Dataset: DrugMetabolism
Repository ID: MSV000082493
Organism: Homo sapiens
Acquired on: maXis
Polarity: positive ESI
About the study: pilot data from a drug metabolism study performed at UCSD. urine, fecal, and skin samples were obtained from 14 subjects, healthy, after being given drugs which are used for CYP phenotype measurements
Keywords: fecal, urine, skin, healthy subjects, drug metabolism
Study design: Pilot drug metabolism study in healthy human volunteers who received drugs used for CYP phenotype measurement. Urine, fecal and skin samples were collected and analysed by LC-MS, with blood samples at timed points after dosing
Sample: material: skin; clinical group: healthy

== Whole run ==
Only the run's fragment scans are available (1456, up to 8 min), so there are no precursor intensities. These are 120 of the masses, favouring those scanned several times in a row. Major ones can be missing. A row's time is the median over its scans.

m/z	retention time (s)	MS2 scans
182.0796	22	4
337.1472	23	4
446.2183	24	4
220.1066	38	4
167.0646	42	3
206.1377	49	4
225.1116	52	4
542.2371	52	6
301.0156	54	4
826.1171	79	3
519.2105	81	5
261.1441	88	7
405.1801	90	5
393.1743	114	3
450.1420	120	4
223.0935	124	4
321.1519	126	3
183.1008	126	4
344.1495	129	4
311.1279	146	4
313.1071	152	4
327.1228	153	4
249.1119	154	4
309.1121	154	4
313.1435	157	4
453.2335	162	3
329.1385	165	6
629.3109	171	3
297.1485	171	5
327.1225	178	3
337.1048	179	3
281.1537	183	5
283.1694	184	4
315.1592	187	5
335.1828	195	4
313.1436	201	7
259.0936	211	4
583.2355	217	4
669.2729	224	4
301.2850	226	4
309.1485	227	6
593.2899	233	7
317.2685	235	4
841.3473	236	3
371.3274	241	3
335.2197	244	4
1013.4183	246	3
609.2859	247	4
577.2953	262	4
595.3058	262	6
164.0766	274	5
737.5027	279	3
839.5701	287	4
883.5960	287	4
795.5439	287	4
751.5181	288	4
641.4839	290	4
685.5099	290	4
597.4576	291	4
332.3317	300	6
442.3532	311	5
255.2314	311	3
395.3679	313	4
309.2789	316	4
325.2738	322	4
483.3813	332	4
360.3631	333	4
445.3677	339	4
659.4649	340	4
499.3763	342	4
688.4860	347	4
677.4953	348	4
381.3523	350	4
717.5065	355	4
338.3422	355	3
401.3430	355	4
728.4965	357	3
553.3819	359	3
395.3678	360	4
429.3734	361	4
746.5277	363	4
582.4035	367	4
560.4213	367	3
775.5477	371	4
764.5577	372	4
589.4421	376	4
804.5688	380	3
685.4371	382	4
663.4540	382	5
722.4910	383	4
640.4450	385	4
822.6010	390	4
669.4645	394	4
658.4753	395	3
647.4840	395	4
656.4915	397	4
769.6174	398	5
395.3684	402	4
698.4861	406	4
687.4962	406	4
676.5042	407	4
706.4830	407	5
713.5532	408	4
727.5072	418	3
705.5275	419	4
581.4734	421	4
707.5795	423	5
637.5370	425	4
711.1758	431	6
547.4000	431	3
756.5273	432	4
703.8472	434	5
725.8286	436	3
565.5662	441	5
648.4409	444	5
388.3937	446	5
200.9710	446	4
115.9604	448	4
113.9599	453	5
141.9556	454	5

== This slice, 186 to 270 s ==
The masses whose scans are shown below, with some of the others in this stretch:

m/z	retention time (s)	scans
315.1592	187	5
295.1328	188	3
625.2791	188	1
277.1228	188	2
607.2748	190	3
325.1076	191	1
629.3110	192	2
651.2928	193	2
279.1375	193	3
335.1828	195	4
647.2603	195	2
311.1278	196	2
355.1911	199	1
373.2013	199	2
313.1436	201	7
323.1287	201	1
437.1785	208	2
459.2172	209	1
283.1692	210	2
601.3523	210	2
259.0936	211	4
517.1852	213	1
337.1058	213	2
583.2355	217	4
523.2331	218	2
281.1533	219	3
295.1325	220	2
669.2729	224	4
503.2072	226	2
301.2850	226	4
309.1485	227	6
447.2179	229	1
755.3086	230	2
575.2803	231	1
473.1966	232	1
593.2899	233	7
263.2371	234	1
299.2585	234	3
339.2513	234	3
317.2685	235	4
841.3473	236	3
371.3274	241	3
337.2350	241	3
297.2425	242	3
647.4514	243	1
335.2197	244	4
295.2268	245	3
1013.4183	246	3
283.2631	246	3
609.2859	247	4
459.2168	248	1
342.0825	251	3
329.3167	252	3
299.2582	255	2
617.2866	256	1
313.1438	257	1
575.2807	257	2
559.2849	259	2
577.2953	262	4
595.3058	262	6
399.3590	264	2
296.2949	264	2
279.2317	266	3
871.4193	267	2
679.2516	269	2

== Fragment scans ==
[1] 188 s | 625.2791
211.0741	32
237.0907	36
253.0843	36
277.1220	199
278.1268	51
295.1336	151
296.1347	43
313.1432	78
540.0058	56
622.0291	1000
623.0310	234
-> The ion is C38H41O8+. This scan alone may not settle the call. Much of the strong signal is not assigned to this ion.

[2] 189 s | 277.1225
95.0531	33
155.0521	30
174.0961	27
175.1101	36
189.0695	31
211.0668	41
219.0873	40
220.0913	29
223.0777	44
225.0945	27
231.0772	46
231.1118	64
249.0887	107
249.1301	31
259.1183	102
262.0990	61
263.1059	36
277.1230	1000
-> The ion is C19H17O2+. This scan alone may not settle the call.

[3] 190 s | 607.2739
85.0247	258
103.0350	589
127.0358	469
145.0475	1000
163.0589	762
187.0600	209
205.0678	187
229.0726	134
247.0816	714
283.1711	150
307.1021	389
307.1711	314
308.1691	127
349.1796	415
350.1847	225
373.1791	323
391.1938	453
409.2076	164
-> Likely formula C31H42O12 ([M+H]+, ion C31H43O12+). (p = 0.93).
Peak assignments: 409.2076 = C18H33O10+ | 391.1938 = C18H31O9+ | 349.1796 = C23H25O3+ | 307.1021 = C12H19O9+ | 283.1711 = C12H27O7+ | 247.0816 = C10H15O7+ | 205.0678 = C8H13O6+ | 187.0600 = C8H11O5+ | 163.0589 = C6H11O5+ | 145.0475 = C6H9O4+

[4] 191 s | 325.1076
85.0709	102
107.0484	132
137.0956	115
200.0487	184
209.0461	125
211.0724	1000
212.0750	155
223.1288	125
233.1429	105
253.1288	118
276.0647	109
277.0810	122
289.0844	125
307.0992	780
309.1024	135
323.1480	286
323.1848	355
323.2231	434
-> Best ion formula, uncertain: C19H17O5+.

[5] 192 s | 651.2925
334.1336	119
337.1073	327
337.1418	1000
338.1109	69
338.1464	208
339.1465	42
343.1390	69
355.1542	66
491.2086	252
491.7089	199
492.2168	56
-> Best ion formula, uncertain: C38H44NaO8+. (p = 0.73).
Peak assignments: 491.2086 = C29H31O7+ | 355.1542 = C21H23O5+ | 343.1390 = C16H23O8+ | 337.1073 = C20H17O5+

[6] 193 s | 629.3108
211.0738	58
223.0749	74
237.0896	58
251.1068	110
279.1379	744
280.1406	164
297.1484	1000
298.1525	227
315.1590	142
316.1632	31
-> The ion is C38H45O8+. (p = 0.99).
Peak assignments: 315.1590 = C19H23O4+ | 297.1484 = C19H21O3+ | 279.1379 = C19H19O2+ | 251.1068 = C17H15O2+ | 237.0896 = C16H13O2+ | 223.0749 = C15H11O2+ | 211.0738 = C14H11O2+

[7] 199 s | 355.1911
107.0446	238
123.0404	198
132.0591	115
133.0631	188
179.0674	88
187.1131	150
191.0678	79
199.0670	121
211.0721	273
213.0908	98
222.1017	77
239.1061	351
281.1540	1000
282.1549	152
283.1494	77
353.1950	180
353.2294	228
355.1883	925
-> Best ion formula, uncertain: C22H27O4+.

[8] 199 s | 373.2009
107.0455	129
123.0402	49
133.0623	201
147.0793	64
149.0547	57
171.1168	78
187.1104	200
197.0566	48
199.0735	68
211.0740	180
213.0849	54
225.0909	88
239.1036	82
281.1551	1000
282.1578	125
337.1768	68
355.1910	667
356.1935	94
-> Likely formula C22H28O5 ([M+H]+, ion C22H29O5+). (p = 0.93).
Peak assignments: 355.1910 = C22H27O4+ (loss of H2O) | 337.1768 = C22H25O3+ (loss of 2 H2O) | 281.1551 = C19H21O2+ (loss of C3H8O3) | 239.1036 = C16H15O2+ | 225.0909 = C15H13O2+ | 211.0740 = C14H11O2+ | 199.0735 = C13H11O2+ | 187.1104 = C13H15O+ | 171.1168 = C13H15+ | 147.0793 = C10H11O+

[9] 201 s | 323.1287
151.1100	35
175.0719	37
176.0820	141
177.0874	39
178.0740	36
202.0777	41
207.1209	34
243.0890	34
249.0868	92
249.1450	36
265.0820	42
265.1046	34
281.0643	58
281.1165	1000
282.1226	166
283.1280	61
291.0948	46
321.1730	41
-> Likely formula C20H18O4 ([M+H]+, ion C20H19O4+). This scan alone may not settle the call. (p = 0.74).
Ranked candidates for C20H18O4 [M+H]+: (6-ethyl-2-methyl-4-oxo-3-phenylchromen-7-yl) acetate, CCc1cc2c(=O)c(-c3ccccc3)c(C)oc2cc1OC(C)=O: 11% | something else: 89%
Peak assignments: 281.1165 = C18H17O3+ (loss of C2H2O) | 265.0820 = C17H13O3+ (loss of C3H6O)

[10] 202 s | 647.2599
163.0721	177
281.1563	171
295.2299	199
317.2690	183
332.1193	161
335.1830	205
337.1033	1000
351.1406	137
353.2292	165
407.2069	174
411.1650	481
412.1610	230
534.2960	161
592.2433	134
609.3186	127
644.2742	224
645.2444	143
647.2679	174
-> Best ion formula, uncertain: C38H40NaO8+. This scan alone may not settle the call. (p = 0.81).
Peak assignments: 407.2069 = C22H31O7+ | 281.1563 = C12H25O7+ | 163.0721 = C8H12NaO2+

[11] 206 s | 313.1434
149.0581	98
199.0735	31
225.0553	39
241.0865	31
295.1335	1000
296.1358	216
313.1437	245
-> Likely formula C19H20O4 ([M+H]+, ion C19H21O4+). (p = 0.87).
Peak assignments: 313.1437 = precursor | 295.1335 = C19H19O3+ (loss of H2O) | 149.0581 = C9H9O2+

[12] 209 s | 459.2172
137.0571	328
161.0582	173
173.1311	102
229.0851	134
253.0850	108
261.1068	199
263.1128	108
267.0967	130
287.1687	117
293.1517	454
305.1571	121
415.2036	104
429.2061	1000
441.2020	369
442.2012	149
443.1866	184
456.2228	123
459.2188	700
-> Losses from the precursor: H2O to 441.2020, CH2O to 429.2061. No formula scored well. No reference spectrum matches.

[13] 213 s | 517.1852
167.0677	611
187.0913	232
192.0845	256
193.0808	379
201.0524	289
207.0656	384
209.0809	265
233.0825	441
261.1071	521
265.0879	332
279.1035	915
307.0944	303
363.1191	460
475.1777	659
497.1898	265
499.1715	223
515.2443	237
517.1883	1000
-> Losses from the precursor: H2O to 499.1715, C12H20O10 to 193.0808. No formula scored well. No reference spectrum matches.

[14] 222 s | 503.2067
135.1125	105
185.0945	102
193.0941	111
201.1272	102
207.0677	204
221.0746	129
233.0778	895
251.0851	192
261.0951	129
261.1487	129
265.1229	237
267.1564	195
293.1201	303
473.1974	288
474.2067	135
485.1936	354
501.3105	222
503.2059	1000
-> Losses from the precursor: H2O to 485.1936, CH2O to 473.1974. No formula scored well. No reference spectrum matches.

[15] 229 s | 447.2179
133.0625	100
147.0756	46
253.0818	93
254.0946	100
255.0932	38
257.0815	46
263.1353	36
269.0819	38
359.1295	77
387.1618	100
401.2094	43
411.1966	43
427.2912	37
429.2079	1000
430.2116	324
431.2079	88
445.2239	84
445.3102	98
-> Losses from the precursor: H2O to 429.2079. No formula scored well. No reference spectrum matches.

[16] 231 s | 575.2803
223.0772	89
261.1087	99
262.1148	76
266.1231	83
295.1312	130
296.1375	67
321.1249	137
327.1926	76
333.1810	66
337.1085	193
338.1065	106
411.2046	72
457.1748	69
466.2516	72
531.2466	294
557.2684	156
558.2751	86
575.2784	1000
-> Losses from the precursor: H2O to 557.2684. Formula candidates: C26H43N2O12+, score 0.19. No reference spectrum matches.

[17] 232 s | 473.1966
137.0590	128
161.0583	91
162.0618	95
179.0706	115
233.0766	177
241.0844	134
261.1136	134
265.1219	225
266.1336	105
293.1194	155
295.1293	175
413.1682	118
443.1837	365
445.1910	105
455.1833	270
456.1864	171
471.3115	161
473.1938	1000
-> Losses from the precursor: H2O to 455.1833, CH2O to 443.1837. No formula scored well. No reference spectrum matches.

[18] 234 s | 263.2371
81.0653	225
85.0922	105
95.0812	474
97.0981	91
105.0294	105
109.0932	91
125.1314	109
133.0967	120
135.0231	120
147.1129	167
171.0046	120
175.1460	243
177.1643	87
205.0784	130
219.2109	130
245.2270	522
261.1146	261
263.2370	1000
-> The ion is C18H31O+.

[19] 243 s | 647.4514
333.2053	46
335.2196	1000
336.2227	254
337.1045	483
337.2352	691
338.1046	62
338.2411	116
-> The ion is C36H64NaO8+. (p = 0.98)

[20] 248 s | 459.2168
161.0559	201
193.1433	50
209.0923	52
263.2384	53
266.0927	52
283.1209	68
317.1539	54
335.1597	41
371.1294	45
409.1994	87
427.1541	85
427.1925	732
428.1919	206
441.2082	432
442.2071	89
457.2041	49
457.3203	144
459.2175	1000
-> Losses from the precursor: H2O to 441.2082, CH4O to 427.1925. No formula scored well. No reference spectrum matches.

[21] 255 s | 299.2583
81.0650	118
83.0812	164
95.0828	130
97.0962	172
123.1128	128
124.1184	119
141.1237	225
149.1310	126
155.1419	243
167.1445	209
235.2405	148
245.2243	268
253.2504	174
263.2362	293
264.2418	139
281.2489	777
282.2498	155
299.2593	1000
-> The ion is C18H35O3+. (p = 1.00).
Ranked candidates for C18H34O3 [M+H]+: 9-Oxooctadecanoic acid, CCCCCCCCCC(=O)CCCCCCCC(=O)O: 6% | FA 18:1+1O, CCCCCCCCC1OC1CCCCCCCC(=O)O: 4% | 10-Oxooctadecanoic acid, CCCCCCCCC(=O)CCCCCCCCC(=O)O: 3% | something else: 87%
Peak assignments: 299.2593 = precursor | 281.2489 = C18H33O2+ (loss of H2O) | 263.2362 = C18H31O+ (loss of 2 H2O) | 253.2504 = C17H33O+ (loss of CH2O2) | 245.2243 = C18H29+ (loss of 3 H2O) | 235.2405 = C17H31+ (loss of CH2O2 + H2O) | 155.1419 = C10H19O+ | 149.1310 = C11H17+

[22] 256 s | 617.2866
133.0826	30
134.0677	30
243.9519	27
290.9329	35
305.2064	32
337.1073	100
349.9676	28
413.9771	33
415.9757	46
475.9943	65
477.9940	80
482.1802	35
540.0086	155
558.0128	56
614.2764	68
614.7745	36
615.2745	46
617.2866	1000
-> Best ion formula, uncertain: C38H42NaO6+. This ion alone may not settle the call.

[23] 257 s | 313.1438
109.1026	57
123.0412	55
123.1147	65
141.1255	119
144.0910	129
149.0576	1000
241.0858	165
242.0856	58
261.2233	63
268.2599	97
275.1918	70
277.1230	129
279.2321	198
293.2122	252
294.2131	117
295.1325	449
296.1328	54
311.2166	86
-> The ion is C19H21O4+. (p = 0.93).
Peak assignments: 295.1325 = C19H19O3+ (loss of H2O) | 277.1230 = C19H17O2+ (loss of 2 H2O) | 241.0858 = C15H13O3+ (loss of C4H8O) | 149.0576 = C9H9O2+ | 123.1147 = C9H15+

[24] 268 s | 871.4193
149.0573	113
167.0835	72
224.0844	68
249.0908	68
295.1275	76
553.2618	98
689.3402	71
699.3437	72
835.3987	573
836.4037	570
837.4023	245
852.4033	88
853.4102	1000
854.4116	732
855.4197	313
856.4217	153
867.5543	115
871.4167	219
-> Losses from the precursor: H2O to 853.4102, 2 H2O to 835.3987. No formula scored well. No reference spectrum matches.

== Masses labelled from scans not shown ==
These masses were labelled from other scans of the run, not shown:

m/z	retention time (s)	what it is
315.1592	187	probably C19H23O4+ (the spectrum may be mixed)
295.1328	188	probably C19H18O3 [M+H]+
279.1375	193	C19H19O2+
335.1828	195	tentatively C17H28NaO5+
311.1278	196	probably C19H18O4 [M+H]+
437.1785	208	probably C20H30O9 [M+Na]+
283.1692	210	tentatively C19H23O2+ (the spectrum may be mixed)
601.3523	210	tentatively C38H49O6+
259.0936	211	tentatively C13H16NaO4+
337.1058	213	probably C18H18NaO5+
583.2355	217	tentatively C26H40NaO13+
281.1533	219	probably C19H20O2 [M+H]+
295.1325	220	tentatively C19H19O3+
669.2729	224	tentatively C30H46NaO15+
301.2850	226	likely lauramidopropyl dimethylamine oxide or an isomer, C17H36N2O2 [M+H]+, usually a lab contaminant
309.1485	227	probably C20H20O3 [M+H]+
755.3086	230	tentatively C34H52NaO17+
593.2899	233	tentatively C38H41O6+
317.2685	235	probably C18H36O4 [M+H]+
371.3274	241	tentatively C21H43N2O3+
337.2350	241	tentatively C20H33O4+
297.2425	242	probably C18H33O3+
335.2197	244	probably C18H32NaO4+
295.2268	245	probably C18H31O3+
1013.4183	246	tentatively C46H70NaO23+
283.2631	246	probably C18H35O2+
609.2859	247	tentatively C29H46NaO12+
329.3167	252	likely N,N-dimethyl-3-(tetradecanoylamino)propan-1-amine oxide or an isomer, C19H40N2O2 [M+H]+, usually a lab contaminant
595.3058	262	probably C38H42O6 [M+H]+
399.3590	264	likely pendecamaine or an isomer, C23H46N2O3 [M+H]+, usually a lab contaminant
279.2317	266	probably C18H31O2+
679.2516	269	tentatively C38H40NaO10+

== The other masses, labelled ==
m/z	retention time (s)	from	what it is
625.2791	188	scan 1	probably C38H41O8+ (the spectrum may be mixed)
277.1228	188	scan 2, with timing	probably [M+H-H2O]+ of the molecule that gives 295.1328 (C19H18O3)
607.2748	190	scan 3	probably C31H42O12 [M+H]+
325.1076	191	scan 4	tentatively C19H17O5+
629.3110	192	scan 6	C38H45O8+
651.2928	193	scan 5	tentatively C38H44NaO8+
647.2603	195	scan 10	tentatively C38H40NaO8+
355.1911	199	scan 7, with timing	probably [M+H-H2O]+ of the molecule that gives 373.2013 (C22H28O5)
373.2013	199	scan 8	probably C22H28O5 [M+H]+
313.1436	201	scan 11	probably C19H20O4 [M+H]+
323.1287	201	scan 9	probably C20H18O4 [M+H]+
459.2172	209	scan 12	no label
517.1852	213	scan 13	no label
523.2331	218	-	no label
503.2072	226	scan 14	no label
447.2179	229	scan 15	no label
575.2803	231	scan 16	no label
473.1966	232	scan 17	no label
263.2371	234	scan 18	probably C18H31O+
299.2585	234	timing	probably [M+H-H2O]+ of the molecule that gives 317.2685 (C18H36O4)
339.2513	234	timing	probably [M+Na]+ of the molecule that gives 317.2685 (C18H36O4)
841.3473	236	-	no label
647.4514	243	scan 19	C36H64NaO8+
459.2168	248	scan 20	no label
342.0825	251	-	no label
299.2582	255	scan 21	C18H35O3+
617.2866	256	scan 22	tentatively C38H42NaO6+
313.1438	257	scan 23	C19H21O4+
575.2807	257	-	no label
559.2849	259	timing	probably [M+H-2H2O]+ of the molecule that gives 595.3058 (C38H42O6)
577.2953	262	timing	probably [M+H-H2O]+ of the molecule that gives 595.3058 (C38H42O6)
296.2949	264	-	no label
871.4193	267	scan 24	no label

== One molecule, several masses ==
- At 188 s, 2 masses probably come from one molecule, C19H18O3: 295.1328 [M+H]+ and 277.1228 [M+H-H2O]+.
- At 199 s, 2 masses probably come from one molecule, C22H28O5: 373.2013 [M+H]+ and 355.1911 [M+H-H2O]+.
- At 235 s, 3 masses probably come from one molecule, C18H36O4: 317.2685 [M+H]+, 339.2513 [M+Na]+ and 299.2585 [M+H-H2O]+.
- At 262 s, 3 masses probably come from one molecule, C38H42O6: 595.3058 [M+H]+, 577.2953 [M+H-H2O]+ and 559.2849 [M+H-2H2O]+.